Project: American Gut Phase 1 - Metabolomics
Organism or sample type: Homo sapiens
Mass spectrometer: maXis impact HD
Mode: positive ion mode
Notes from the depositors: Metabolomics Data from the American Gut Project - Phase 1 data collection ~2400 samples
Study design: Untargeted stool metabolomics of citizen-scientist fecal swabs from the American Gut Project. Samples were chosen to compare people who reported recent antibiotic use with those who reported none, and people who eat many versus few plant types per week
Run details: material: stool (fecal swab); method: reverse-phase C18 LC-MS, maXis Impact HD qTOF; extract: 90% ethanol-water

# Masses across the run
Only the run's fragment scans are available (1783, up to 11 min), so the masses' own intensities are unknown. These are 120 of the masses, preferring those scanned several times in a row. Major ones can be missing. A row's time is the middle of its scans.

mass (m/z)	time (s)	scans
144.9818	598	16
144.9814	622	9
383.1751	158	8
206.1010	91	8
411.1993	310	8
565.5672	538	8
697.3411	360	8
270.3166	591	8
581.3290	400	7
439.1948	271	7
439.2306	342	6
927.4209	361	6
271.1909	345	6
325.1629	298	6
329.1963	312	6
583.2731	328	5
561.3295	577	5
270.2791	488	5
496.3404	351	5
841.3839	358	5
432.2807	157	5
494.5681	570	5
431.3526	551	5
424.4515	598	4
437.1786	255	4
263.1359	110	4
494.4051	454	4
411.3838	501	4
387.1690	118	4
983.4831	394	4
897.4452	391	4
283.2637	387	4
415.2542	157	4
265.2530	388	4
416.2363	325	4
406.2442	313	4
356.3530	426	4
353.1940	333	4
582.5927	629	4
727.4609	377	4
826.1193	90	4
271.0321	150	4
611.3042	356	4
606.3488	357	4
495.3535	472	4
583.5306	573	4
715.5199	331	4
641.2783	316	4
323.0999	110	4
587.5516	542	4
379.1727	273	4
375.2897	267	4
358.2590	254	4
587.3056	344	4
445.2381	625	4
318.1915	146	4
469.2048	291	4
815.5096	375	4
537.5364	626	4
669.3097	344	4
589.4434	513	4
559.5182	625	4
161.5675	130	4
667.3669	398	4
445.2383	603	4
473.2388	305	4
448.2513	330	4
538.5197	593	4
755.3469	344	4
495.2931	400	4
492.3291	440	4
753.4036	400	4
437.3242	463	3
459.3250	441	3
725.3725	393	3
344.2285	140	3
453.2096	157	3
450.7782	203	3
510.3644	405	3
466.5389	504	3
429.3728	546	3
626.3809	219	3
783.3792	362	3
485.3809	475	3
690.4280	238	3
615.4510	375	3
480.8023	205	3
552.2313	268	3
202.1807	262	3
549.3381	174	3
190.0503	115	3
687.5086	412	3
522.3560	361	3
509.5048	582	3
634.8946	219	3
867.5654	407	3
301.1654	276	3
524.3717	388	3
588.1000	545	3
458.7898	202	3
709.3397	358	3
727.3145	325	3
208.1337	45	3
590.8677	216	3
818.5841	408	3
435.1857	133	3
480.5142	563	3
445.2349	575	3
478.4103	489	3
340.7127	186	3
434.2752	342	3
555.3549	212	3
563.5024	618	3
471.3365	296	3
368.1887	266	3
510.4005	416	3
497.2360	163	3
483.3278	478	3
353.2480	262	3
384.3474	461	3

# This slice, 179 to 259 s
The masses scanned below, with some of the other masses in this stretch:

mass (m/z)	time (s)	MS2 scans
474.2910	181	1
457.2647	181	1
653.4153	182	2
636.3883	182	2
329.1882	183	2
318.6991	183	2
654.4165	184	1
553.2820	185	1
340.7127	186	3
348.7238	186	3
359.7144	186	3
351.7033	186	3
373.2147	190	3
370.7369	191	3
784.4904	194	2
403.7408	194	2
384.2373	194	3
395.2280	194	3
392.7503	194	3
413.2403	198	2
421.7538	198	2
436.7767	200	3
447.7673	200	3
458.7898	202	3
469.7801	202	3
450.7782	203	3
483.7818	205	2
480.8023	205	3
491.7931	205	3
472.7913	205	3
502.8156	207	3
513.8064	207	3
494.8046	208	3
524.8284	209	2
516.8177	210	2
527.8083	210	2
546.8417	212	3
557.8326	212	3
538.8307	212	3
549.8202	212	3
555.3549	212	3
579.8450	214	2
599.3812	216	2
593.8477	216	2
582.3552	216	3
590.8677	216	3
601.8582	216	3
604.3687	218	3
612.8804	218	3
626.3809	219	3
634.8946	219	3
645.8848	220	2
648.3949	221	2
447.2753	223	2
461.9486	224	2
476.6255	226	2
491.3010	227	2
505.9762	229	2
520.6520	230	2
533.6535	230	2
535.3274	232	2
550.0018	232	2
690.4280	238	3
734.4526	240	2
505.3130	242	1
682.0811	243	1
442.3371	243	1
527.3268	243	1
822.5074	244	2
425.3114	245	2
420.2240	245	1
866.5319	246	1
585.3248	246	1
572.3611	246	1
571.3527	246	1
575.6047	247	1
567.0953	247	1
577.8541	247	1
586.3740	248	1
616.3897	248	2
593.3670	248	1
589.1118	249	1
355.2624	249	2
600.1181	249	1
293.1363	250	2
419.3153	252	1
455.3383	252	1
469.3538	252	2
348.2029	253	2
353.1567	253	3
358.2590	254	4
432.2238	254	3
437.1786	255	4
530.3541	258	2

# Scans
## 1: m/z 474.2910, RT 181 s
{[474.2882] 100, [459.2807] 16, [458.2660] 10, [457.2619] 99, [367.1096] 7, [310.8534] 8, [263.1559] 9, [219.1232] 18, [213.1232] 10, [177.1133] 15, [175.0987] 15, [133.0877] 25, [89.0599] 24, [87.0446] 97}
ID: Fragments with one fitting formula: 89.0599 C4H9O2+, 87.0446 C4H7O2+. No confident formula. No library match.

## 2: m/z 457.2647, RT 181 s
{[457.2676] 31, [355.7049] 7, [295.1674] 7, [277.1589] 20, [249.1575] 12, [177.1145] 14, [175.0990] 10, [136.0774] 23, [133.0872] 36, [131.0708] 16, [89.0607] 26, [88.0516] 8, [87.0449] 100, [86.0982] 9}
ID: Ion formula probably C20H41O11+.
Ranked candidates for C20H40O11 [M+H]+: 0.08 COC(=O)CCOCCOCCOCCOCCOCCOCCOCCOCCO; 0.04 CC(=O)OCCOCCOCCOCCOCCOCCOCCOCCOCCO (in silico); 0.88 something else
Peak assignments: 457.2676 = precursor; 131.0708 = C6H11O3+; 89.0607 = C4H9O2+; 87.0449 = C4H7O2+

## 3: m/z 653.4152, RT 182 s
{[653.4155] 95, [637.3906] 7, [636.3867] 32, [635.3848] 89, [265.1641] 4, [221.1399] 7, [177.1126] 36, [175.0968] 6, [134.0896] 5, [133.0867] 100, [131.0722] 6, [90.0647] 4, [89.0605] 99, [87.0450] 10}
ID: Fragments with one fitting formula: 89.0605 C4H9O2+, 87.0450 C4H7O2+. No confident formula. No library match.

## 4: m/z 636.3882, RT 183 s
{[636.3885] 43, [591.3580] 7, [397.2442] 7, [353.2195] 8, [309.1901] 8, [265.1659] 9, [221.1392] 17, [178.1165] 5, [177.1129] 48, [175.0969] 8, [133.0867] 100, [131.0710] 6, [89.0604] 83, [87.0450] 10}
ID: Fragments with one fitting formula: 131.0710 C6H11O3+, 89.0604 C4H9O2+, 87.0450 C4H7O2+. No confident formula. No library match.

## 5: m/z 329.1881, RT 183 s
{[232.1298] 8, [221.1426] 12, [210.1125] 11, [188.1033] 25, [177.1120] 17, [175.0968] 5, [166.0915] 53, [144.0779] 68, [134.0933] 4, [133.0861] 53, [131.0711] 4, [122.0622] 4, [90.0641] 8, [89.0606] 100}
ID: Fragments with one fitting formula: 89.0606 C4H9O2+. Formula candidates: C17H30O4P+, score 0.12. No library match.

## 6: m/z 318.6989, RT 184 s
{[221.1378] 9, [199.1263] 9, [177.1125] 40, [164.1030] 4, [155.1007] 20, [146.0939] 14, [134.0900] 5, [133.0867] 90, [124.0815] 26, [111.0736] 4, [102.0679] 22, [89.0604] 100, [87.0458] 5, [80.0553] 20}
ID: Fragments with one fitting formula: 89.0604 C4H9O2+. No confident formula. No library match.

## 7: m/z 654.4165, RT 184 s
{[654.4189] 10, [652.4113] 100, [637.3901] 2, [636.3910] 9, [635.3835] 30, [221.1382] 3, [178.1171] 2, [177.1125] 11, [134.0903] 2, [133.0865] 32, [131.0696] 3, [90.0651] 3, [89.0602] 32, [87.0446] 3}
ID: Fragments with one fitting formula: 89.0602 C4H9O2+. No confident formula. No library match.

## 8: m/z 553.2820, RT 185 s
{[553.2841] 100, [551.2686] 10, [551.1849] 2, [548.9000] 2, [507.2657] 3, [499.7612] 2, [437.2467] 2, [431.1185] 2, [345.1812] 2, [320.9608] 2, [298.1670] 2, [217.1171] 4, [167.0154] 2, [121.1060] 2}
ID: Ion formula probably C23H46NaO13+. This ion alone may not settle the call.

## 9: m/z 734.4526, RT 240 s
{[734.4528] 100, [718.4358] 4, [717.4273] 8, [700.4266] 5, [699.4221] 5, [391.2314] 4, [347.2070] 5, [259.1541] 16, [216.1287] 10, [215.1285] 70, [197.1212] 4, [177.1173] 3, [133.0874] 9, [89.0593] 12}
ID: Ion C33H68NO16+, likely [M+NH4]+ of C33H64O16; structure open.
Ranked candidates for C33H64O16 [M+NH4]+: 0.19 O=C(O)CCCCCCCC(=O)OCCOCCOCCOCCOCCOCCOCCOCCOCCOCCOCCOCCO (in silico); 0.81 something else
Peak assignments: 734.4528 = precursor; 717.4273 = C33H65O16+ loss of NH3; 347.2070 = C17H31O7+; 259.1541 = C13H23O5+; 215.1285 = C11H19O4+; 89.0593 = C4H9O2+

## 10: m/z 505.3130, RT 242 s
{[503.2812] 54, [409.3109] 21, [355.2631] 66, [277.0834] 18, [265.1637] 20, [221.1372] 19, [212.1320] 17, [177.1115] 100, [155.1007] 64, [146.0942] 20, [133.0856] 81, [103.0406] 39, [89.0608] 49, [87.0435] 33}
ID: Ion formula probably C27H46NaO7+.

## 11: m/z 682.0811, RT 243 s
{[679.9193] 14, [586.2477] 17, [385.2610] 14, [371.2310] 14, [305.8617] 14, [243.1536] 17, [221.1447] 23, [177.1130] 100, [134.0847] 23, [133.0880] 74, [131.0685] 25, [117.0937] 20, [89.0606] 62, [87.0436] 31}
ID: Fragments with one fitting formula: 89.0606 C4H9O2+. No confident formula. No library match.

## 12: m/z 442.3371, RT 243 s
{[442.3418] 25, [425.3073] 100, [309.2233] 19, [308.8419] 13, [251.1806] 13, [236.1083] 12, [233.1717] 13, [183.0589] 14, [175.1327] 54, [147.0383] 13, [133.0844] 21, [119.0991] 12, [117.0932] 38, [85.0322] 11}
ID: Ion formula probably C21H48NO8+. A better scan would help confirm this.

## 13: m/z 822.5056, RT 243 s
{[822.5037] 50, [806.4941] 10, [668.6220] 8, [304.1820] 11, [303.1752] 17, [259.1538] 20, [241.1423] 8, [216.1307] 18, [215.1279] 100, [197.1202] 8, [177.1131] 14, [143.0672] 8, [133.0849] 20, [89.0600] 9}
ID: Ion C37H76NO18+, likely [M+NH4]+ of C37H72O18; structure open. A better scan would help confirm this.
Ranked candidates for C37H72O18 [M+NH4]+: 0.16 O=C(O)CCCCCCCC(=O)OCCOCCOCCOCCOCCOCCOCCOCCOCCOCCOCCOCCOCCOCCO (in silico); 0.84 something else
Peak assignments: 822.5037 = precursor; 304.1820 = C22H24O+•; 303.1752 = C22H23O+; 259.1538 = C13H23O5+; 215.1279 = C11H19O4+; 177.1131 = C8H17O4+; 89.0600 = C4H9O2+

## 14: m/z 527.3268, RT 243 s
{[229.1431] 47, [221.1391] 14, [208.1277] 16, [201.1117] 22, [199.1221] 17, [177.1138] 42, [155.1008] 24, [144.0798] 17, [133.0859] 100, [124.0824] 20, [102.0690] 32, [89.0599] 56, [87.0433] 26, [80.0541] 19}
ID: Fragments with one fitting formula: 89.0599 C4H9O2+. No confident formula. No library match.

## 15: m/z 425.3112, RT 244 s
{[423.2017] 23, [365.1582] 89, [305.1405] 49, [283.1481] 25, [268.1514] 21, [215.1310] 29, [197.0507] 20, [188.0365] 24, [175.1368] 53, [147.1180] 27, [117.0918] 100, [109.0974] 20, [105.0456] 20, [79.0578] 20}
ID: [M+H]+ of C21H44O8; best candidate, uncertain: PPG (7), CC(O)COC(C)COC(C)COC(C)COC(C)COC(C)COC(C)CO.

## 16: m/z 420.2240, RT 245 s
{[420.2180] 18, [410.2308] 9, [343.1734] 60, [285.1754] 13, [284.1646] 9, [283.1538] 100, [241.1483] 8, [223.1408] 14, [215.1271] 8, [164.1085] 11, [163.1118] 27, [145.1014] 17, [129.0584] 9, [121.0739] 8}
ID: Ion formula probably C19H34NO9+. A better scan would help confirm this.
Ranked candidates for C19H30O9 [M+NH4]+: 0.11 CC(=O)OCC(OC(C)=O)C(OC(C)=O)C1OC(C)(C)CC(OC(C)=O)C1C; 0.06 CCC(OC(C)=O)C(OC(C)=O)C1OC(C)(C(=O)OC)CC(OC(C)=O)C1C; 0.05 CC(=O)C(=O)C=C1C(C)(C)CC(O)CC1(C)OC1OC(CO)C(O)C(O)C1O; 0.04 COC(=O)C1(O)CC(C)C(CC(C)=O)C(C(C)C(COC(C)=O)OC(C)=O)O1; 0.74 something else
Peak assignments: 284.1646 = C18H22NO2+; 283.1538 = C15H23O5+ loss of C4H11NO4; 163.1118 = C11H15O+; 145.1014 = C11H13+

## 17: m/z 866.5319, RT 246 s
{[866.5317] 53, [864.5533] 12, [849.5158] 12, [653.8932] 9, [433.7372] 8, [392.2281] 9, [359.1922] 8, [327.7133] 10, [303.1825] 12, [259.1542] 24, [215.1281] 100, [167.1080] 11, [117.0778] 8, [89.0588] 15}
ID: Ion C39H80NO19+, likely [M+NH4]+ of C39H76O19; structure open. A better scan would help confirm this.
Ranked candidates for C39H76O19 [M+NH4]+: 0.17 O=C(O)CCCCCCCC(=O)OCCOCCOCCOCCOCCOCCOCCOCCOCCOCCOCCOCCOCCOCCOCCO (in silico); 0.83 something else
Peak assignments: 866.5317 = precursor; 392.2281 = C18H34NO8+; 359.1922 = C14H31O10+; 303.1825 = C18H25NO3+•; 259.1542 = C13H23O5+; 215.1281 = C11H19O4+; 167.1080 = C10H15O2+

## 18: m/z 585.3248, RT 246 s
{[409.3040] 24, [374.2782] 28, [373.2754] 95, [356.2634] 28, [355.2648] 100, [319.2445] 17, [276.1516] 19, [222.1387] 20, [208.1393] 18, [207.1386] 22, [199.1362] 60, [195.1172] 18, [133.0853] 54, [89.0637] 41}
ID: Ion formula probably C30H49O11+. A better scan would help confirm this.

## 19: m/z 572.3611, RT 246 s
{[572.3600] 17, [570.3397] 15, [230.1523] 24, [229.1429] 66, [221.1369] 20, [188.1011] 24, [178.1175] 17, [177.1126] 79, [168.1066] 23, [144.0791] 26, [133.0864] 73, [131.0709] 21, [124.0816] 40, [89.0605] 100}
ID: Ion formula probably C26H54NO12+. A better scan would help confirm this.
Peak assignments: 572.3600 = precursor; 177.1126 = C8H17O4+; 131.0709 = C6H11O3+; 89.0605 = C4H9O2+

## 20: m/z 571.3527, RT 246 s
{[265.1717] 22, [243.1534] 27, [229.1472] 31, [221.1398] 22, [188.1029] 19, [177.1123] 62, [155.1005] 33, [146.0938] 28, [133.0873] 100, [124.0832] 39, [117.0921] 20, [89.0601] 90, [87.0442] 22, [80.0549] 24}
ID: Fragments with one fitting formula: 89.0601 C4H9O2+, 87.0442 C4H7O2+. No confident formula. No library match.

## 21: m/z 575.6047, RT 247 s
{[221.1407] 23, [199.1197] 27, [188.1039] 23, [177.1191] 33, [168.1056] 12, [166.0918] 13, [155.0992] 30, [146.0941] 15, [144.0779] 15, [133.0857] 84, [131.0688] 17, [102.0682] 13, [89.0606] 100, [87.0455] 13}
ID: Fragments with one fitting formula: 89.0606 C4H9O2+. No confident formula. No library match.

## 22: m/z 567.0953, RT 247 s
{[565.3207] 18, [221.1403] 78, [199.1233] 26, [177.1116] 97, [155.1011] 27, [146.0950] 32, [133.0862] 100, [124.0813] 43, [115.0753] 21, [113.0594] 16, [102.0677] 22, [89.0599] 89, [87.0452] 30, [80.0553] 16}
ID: Fragments with one fitting formula: 89.0599 C4H9O2+. No confident formula. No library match.

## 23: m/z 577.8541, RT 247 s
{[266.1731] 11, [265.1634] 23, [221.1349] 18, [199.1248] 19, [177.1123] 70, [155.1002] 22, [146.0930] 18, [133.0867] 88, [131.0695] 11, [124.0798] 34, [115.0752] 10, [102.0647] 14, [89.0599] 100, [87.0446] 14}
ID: Fragments with one fitting formula: 146.0930 C5H12N3O2+, 89.0599 C4H9O2+, 87.0446 C4H7O2+. No confident formula. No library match.

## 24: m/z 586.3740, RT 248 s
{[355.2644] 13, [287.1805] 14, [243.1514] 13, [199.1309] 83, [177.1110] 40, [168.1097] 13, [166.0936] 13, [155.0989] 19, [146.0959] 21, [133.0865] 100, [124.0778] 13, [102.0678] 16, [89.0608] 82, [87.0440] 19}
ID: Fragments with one fitting formula: 87.0440 C4H7O2+. No confident formula. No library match.

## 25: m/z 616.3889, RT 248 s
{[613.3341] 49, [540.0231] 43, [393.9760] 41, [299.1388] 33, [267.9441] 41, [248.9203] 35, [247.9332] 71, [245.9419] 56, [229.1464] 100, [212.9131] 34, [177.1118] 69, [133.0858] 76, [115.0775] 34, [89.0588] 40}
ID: Ion formula probably C28H58NO13+. A better scan would help confirm this. Much of the strong signal is not assigned to this ion.

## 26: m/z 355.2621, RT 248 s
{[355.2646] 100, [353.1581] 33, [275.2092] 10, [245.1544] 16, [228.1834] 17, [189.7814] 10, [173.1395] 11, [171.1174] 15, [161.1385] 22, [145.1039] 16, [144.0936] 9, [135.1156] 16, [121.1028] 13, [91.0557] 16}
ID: Ion formula C24H35O2+; adduct and structure open. A better scan would help confirm this.

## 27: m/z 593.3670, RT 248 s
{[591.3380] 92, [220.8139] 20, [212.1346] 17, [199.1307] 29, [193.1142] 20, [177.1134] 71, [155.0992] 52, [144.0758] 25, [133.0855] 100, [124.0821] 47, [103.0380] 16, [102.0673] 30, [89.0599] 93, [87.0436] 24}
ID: Ion formula probably C33H53O9+. A better scan would help confirm this. Much of the strong signal is not assigned to this ion.

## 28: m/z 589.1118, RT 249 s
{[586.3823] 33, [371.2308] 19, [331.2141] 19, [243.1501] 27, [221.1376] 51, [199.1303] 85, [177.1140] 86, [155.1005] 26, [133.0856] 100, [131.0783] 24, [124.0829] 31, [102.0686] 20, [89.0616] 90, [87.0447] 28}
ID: Fragments with one fitting formula: 87.0447 C4H7O2+. No confident formula. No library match.

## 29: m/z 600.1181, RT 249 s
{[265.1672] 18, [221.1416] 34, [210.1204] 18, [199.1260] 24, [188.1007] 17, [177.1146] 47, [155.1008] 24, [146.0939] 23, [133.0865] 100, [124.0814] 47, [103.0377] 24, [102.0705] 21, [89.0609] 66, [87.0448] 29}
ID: Fragments with one fitting formula: 87.0448 C4H7O2+. No confident formula. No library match.

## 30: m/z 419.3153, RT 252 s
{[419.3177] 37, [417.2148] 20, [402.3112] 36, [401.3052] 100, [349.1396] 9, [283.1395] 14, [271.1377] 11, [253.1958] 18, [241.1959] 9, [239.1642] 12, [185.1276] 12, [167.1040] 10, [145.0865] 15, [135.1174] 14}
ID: Ion formula C26H43O4+; adduct and structure open.
Peak assignments: 419.3177 = precursor; 401.3052 = C26H41O3+ loss of H2O; 241.1959 = C18H25+ loss of C8H18O4; 239.1642 = C14H23O3+ loss of C12H20O; 145.0865 = C7H13O3+; 135.1174 = C10H15+

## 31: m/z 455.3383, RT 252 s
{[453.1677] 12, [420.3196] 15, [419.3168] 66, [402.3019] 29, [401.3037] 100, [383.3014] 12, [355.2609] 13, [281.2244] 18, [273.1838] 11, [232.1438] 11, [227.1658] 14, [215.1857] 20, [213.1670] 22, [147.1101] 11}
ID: No confident formula. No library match.

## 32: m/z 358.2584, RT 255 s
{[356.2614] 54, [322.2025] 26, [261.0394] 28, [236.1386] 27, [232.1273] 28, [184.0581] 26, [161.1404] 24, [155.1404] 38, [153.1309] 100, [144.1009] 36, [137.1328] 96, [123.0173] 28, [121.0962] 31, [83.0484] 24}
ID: Fragments with one fitting formula: 161.1404 C6H17N4O+, 137.1328 C10H17+. No confident formula. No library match.

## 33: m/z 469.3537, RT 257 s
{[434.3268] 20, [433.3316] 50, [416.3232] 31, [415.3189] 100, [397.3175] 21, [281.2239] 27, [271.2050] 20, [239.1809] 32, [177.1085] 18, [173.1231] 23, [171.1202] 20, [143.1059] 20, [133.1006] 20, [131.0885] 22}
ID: Ion formula probably C27H49O6+. Much of the strong signal is not assigned to this ion.

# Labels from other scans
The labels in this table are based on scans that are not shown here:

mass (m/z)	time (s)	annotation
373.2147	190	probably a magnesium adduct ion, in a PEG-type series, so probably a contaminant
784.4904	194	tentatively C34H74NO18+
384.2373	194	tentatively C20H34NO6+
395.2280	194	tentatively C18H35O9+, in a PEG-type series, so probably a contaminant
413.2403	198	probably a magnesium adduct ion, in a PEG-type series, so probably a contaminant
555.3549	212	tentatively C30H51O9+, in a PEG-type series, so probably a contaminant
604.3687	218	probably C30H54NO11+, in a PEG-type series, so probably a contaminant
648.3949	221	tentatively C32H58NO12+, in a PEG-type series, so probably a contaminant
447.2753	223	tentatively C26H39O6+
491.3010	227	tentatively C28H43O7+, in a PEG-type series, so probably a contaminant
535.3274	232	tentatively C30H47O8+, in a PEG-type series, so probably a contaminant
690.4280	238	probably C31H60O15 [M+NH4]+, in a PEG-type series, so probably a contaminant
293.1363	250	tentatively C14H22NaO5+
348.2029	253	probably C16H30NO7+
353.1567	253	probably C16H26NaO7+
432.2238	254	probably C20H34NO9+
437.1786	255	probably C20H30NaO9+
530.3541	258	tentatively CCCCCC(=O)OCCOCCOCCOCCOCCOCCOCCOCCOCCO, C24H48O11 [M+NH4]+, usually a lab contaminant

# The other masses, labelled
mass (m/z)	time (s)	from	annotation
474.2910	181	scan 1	unknown
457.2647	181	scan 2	tentatively C20H41O11+, in a PEG-type series, so probably a contaminant
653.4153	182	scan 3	unknown
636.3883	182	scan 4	unknown
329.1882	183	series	likely a PEG-type polymer or detergent, in a series with steps of C2H4O
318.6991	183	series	likely a PEG-type polymer or detergent, in a series with steps of C2H4O
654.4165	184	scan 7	unknown
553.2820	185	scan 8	tentatively C23H46NaO13+
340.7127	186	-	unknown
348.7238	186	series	likely a PEG-type polymer or detergent, in a series with steps of C2H4O
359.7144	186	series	likely a PEG-type polymer or detergent, in a series with steps of C2H4O
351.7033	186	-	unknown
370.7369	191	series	likely a PEG-type polymer or detergent, in a series with steps of C2H4O
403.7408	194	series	likely a PEG-type polymer or detergent, in a series with steps of C2H4O
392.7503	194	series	likely a PEG-type polymer or detergent, in a series with steps of C2H4O
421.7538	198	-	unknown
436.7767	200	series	likely a PEG-type polymer or detergent, in a series with steps of C2H4O
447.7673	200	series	likely a PEG-type polymer or detergent, in a series with steps of C2H4O
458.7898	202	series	likely a PEG-type polymer or detergent, in a series with steps of C2H4O
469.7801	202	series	likely a PEG-type polymer or detergent, in a series with steps of C2H4O
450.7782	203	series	likely a PEG-type polymer or detergent, in a series with steps of C2H4O
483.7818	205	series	likely a PEG-type polymer or detergent, in a series with steps of C2H4O
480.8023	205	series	likely a PEG-type polymer or detergent, in a series with steps of C2H4O
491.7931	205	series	likely a PEG-type polymer or detergent, in a series with steps of C2H4O
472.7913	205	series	likely a PEG-type polymer or detergent, in a series with steps of C2H4O
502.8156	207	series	likely a PEG-type polymer or detergent, in a series with steps of C2H4O
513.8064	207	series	likely a PEG-type polymer or detergent, in a series with steps of C2H4O
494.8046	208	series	likely a PEG-type polymer or detergent, in a series with steps of C2H4O
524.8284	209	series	likely a PEG-type polymer or detergent, in a series with steps of C2H4O
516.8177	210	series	likely a PEG-type polymer or detergent, in a series with steps of C2H4O
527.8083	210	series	likely a PEG-type polymer or detergent, in a series with steps of C2H4O
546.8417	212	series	likely a PEG-type polymer or detergent, in a series with steps of C2H4O
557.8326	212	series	likely a PEG-type polymer or detergent, in a series with steps of C2H4O
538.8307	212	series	likely a PEG-type polymer or detergent, in a series with steps of C2H4O
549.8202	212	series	likely a PEG-type polymer or detergent, in a series with steps of C2H4O
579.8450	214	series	likely a PEG-type polymer or detergent, in a series with steps of C2H4O
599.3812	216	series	likely a PEG-type polymer or detergent, in a series with steps of C2H4O
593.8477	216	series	likely a PEG-type polymer or detergent, in a series with steps of C2H4O
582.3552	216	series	likely a PEG-type polymer or detergent, in a series with steps of C2H4O
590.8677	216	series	likely a PEG-type polymer or detergent, in a series with steps of C2H4O
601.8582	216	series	likely a PEG-type polymer or detergent, in a series with steps of C2H4O
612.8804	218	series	likely a PEG-type polymer or detergent, in a series with steps of C2H4O
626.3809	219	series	likely a PEG-type polymer or detergent, in a series with steps of C2H4O
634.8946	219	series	likely a PEG-type polymer or detergent, in a series with steps of C2H4O
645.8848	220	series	likely a PEG-type polymer or detergent, in a series with steps of C2H4O
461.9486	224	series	likely a PEG-type polymer or detergent, in a series with steps of C2H4O
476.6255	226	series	likely a PEG-type polymer or detergent, in a series with steps of C2H4O
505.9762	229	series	likely a PEG-type polymer or detergent, in a series with steps of C2H4O
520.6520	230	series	likely a PEG-type polymer or detergent, in a series with steps of C2H4O
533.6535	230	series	likely a PEG-type polymer or detergent, in a series with steps of C2H4O
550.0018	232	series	likely a PEG-type polymer or detergent, in a series with steps of C2H4O
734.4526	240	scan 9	probably C33H64O16 [M+NH4]+, in a PEG-type series, so probably a contaminant
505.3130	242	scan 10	tentatively C27H46NaO7+, in a PEG-type series, so probably a contaminant
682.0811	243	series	likely a PEG-type polymer or detergent, in a series with steps of C2H4O
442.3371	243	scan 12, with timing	probably [M+NH4]+ of the molecule that gives 425.3114 (tentatively PPG (7)), usually a lab contaminant
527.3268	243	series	likely a PEG-type polymer or detergent, in a series with steps of C2H4O
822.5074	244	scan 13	probably C37H72O18 [M+NH4]+, in a PEG-type series, so probably a contaminant
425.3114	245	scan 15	tentatively PPG (7), C21H44O8 [M+H]+, usually a lab contaminant
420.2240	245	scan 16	tentatively C19H34NO9+
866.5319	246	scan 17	probably C39H76O19 [M+NH4]+, in a PEG-type series, so probably a contaminant
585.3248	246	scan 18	tentatively C30H49O11+
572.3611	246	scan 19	tentatively C26H54NO12+
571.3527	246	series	likely a PEG-type polymer or detergent, in a series with steps of C2H4O
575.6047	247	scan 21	unknown
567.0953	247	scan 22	unknown
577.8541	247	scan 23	unknown
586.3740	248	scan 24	unknown
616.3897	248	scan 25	tentatively C28H58NO13+ (the spectrum may be mixed)
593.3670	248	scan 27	tentatively C33H53O9+ (the spectrum may be mixed), in a PEG-type series, so probably a contaminant
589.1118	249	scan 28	unknown
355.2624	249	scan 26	probably C24H35O2+
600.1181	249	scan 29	unknown
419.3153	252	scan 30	C26H43O4+
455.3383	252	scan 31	unknown
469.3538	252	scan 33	tentatively C27H49O6+ (the spectrum may be mixed)
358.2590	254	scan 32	unknown

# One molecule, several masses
- At 245 s, 2 masses probably come from one molecule, tentatively PPG (7) (C21H44O8), usually a lab contaminant: 425.3114 [M+H]+ and 442.3371 [M+NH4]+.